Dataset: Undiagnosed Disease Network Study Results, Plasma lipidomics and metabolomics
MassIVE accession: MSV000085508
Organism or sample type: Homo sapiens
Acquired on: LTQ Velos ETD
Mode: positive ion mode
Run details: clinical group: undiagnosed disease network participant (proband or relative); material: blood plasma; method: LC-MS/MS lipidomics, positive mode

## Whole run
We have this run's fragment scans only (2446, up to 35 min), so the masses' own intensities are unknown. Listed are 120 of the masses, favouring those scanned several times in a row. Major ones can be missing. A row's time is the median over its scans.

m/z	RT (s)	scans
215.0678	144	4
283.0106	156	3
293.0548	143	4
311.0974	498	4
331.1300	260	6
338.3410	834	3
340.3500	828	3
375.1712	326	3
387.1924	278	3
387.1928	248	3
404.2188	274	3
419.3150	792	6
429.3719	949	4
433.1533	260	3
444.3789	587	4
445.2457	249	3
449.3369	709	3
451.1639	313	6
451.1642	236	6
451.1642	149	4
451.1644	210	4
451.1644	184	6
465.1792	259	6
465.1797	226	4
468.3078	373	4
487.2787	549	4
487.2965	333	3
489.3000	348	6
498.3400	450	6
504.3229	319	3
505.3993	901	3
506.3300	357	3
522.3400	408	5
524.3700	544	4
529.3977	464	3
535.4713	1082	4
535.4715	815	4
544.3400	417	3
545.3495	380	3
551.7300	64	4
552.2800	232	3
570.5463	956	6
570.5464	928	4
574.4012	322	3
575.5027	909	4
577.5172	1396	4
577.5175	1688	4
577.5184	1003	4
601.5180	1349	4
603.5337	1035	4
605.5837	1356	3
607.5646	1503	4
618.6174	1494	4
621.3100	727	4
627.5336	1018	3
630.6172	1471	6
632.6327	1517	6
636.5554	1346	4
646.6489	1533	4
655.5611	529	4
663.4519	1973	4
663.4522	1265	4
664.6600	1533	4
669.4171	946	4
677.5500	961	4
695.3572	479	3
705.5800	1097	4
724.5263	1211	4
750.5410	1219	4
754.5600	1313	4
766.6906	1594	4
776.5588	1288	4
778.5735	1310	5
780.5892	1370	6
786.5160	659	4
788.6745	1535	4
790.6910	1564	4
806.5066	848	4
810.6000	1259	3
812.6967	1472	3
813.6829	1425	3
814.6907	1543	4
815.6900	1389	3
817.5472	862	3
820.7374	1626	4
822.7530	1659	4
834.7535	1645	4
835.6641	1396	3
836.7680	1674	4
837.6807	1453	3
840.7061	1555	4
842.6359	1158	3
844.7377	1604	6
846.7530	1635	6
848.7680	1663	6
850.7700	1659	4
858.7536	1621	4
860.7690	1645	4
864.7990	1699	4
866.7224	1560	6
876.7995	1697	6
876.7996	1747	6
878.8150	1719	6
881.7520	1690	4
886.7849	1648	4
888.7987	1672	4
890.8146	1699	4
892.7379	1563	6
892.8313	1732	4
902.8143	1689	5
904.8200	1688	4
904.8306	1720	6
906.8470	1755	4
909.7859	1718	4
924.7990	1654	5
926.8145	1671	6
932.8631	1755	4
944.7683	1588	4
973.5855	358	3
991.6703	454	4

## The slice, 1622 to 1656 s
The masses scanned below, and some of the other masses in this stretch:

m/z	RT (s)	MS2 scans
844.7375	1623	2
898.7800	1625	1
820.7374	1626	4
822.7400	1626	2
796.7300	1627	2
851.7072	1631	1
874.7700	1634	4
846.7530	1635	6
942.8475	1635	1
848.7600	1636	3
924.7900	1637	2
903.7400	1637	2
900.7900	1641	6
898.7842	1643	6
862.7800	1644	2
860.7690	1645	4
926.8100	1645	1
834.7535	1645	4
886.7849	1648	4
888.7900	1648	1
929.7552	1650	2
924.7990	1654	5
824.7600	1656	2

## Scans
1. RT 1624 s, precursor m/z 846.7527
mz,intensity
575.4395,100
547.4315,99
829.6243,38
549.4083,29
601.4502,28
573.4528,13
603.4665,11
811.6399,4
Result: Ion formula C53H100NO6+; adduct and structure open. A better scan would help confirm this. Much of the strong signal is not assigned to this ion.

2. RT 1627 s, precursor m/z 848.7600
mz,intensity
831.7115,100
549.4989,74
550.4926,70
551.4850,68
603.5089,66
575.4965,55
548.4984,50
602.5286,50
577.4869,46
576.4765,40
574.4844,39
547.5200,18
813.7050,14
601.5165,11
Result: Ion formula probably C53H100NO6+. The selected precursor is its M+2 isotope peak.

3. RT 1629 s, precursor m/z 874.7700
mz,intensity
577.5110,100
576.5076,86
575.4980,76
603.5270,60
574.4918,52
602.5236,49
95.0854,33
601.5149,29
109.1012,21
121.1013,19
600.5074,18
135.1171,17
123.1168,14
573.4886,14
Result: Low-mass fragments fit 135.1171 C10H15+, 123.1168 C9H15+, 121.1013 C9H13+, 109.1012 C8H13+, 95.0854 C7H11+.

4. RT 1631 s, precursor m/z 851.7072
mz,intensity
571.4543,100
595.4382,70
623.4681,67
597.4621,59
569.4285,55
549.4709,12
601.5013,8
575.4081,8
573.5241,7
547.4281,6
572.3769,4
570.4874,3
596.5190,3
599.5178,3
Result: Ion formula probably C53H96NaO6+. A better scan would help confirm this.

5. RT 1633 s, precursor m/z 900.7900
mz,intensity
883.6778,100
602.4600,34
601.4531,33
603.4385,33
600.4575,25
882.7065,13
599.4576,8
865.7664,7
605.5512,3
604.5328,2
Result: Ion formula probably C57H104NO6+. The selected precursor is its M+2 isotope peak.

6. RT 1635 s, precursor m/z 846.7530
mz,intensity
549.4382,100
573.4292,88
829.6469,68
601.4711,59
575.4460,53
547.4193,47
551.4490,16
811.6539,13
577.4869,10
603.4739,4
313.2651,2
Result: Ion formula C53H100NO6+; adduct and structure open. A better scan would help confirm this. Much of the strong signal is not assigned to this ion.

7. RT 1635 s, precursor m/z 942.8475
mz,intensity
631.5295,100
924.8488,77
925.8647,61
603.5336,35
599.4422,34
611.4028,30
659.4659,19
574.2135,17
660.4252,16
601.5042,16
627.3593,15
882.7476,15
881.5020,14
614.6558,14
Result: Ion C60H112NO6+, likely [M+NH4]+ of C60H108O6; structure open.

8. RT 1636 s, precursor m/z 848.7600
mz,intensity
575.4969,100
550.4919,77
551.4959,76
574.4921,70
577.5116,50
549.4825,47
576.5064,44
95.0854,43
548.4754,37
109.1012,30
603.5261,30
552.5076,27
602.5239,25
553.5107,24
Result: Ion formula C53H100NO6+; adduct and structure open. The selected precursor is its M+2 isotope peak.

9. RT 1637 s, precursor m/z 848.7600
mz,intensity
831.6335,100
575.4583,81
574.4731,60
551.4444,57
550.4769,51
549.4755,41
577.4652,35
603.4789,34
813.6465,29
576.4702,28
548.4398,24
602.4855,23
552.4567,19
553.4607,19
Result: Ion formula C53H100NO6+; adduct and structure open. The selected precursor is its M+2 isotope peak.

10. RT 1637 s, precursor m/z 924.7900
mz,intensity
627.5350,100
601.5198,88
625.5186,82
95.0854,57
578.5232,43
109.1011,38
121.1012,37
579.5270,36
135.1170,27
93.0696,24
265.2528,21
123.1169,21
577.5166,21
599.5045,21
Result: Ion formula probably C59H104NO6+.

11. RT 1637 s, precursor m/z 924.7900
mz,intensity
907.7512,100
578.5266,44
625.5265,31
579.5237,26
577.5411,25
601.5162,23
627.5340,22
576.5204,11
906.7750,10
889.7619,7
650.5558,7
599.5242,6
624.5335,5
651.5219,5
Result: Ion formula C59H104NO6+; adduct and structure open. The selected precursor is its M+2 isotope peak.

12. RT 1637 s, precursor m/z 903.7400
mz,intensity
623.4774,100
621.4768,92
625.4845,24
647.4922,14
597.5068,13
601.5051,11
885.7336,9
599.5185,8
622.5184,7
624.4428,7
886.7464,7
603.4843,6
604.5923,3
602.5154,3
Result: Ion formula C57H100NaO6+; adduct and structure open. A better scan would help confirm this.

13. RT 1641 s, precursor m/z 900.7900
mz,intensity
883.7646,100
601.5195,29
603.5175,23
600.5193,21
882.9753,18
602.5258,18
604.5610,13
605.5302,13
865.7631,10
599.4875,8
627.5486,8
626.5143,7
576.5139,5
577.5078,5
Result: Ion formula C57H104NO6+; adduct and structure open. The selected precursor is its M+2 isotope peak.

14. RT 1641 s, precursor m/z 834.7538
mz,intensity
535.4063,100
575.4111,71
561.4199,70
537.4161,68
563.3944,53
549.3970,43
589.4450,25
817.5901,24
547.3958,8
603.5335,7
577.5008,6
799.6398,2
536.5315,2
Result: Ion formula C52H100NO6+; adduct and structure open. A better scan would help confirm this. Much of the strong signal is not assigned to this ion.

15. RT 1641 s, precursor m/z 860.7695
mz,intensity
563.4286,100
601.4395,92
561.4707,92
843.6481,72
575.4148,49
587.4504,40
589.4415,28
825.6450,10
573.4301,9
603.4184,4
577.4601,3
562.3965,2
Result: Ion formula probably C54H102NO6+. Much of the strong signal is not assigned to this ion.

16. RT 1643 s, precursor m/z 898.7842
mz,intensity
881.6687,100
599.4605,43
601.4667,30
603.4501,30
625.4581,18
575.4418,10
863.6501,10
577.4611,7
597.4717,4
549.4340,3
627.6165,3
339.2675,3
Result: Ion formula probably C57H104NO6+. A better scan would help confirm this. Much of the strong signal is not assigned to this ion.

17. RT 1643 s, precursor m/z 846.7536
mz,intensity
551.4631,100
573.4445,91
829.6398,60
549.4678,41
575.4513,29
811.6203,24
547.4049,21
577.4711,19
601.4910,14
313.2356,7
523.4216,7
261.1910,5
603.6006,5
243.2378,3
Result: Ion formula C53H100NO6+; adduct and structure open. A better scan would help confirm this. Much of the strong signal is not assigned to this ion.

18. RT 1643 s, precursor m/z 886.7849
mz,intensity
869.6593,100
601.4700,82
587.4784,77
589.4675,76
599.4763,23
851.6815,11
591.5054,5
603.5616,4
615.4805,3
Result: Ion formula C56H104NO6+; adduct and structure open. A better scan would help confirm this. Much of the strong signal is not assigned to this ion.

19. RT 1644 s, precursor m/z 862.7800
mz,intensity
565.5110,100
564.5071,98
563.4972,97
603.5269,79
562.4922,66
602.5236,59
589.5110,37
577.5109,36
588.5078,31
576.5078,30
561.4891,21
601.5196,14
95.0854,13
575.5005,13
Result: Low-mass fragments fit 95.0854 C7H11+.

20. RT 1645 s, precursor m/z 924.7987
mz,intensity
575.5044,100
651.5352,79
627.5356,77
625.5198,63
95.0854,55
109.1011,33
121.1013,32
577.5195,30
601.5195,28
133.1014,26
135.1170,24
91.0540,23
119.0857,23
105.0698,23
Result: triacylglycerol; TG 56:6; C59H102O6; [M+NH4]+.
Peaks: 91.0540 C7H7+; 95.0854 C7H11+; 105.0698 C8H9+; 109.1011 C8H13+; 119.0857 C9H11+; 121.1013 C9H13+; 133.1014 C10H13+; 135.1170 C10H15+; 575.5044 C37H67O4+; 577.5195 C37H69O4+; 601.5195 C39H69O4+; 625.5198 C41H69O4+; 627.5356 C41H71O4+; 651.5352 C43H71O4+

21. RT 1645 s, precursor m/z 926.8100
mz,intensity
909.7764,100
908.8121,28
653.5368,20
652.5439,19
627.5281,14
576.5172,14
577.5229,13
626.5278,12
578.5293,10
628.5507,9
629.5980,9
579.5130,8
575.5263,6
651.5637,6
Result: Ion formula probably C59H106NO6+. The selected precursor is its M+2 isotope peak.

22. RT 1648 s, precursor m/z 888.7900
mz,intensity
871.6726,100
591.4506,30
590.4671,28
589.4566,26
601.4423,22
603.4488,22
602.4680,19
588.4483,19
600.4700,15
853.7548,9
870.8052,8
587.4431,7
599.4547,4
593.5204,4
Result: Ion formula C56H104NO6+; adduct and structure open. The selected precursor is its M+2 isotope peak.

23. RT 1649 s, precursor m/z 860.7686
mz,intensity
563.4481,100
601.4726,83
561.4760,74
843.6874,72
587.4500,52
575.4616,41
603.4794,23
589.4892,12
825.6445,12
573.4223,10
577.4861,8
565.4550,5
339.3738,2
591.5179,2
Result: Ion formula probably C54H102NO6+. A better scan would help confirm this. Much of the strong signal is not assigned to this ion.

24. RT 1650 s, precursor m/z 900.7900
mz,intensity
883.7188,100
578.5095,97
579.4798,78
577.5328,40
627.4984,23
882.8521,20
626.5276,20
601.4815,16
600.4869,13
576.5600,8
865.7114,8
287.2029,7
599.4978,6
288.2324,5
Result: Ion formula C57H104NO6+; adduct and structure open. The selected precursor is its M+2 isotope peak.

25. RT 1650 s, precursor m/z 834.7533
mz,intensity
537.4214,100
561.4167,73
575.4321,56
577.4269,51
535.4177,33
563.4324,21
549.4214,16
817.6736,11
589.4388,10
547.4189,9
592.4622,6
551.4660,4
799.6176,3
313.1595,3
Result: Ion formula probably C52H100NO6+. Much of the strong signal is not assigned to this ion.

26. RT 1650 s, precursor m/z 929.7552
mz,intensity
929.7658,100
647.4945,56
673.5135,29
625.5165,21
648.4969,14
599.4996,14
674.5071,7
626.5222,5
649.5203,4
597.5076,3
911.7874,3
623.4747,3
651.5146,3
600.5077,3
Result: Appears at about the same time as scan 20, and the two masses fit one molecule, C59H102O6, as [M+NH4]+ there and [M+Na]+ here. The ion is then C59H102NaO6+.

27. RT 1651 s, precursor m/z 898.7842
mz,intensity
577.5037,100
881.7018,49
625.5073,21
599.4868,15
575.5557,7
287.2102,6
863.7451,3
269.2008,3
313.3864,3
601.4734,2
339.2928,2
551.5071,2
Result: Ion formula probably C57H104NO6+.

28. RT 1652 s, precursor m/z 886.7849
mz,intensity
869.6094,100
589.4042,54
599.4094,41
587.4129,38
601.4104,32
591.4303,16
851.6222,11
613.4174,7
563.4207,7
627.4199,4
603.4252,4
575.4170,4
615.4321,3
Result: Ion formula probably C56H104NO6+. Much of the strong signal is not assigned to this ion.

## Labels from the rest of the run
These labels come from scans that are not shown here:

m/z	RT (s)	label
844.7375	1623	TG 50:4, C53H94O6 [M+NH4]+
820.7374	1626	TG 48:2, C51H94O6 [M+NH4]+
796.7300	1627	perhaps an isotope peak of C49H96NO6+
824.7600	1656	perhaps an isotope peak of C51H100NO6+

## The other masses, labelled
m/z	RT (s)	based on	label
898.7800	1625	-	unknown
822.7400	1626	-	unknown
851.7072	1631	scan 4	tentatively C53H96NaO6+
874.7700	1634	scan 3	unknown
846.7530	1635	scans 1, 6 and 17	probably C53H100NO6+ (the spectrum may be mixed)
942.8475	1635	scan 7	probably C60H108O6 [M+NH4]+
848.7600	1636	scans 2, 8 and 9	perhaps an isotope peak of C53H100NO6+
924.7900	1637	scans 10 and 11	perhaps an isotope peak of C59H104NO6+
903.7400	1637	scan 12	probably C57H100NaO6+
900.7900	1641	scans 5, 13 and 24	perhaps an isotope peak of C57H104NO6+
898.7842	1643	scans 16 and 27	tentatively C57H104NO6+ (the spectrum may be mixed)
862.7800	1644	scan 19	unknown
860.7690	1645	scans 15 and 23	tentatively C54H102NO6+ (the spectrum may be mixed)
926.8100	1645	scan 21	perhaps an isotope peak of C59H106NO6+
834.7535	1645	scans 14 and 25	probably C52H100NO6+ (the spectrum may be mixed)
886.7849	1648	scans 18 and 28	probably C56H104NO6+ (the spectrum may be mixed)
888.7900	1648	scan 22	perhaps an isotope peak of C56H104NO6+
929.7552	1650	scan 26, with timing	probably [M+Na]+ of the molecule that gives 924.7990 (TG 56:6)
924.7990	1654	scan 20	TG 56:6, C59H102O6 [M+NH4]+

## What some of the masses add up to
- At 1654 s, 2 masses probably come from one molecule, TG 56:6 (C59H102O6): 924.7990 [M+NH4]+ and 929.7552 [M+Na]+.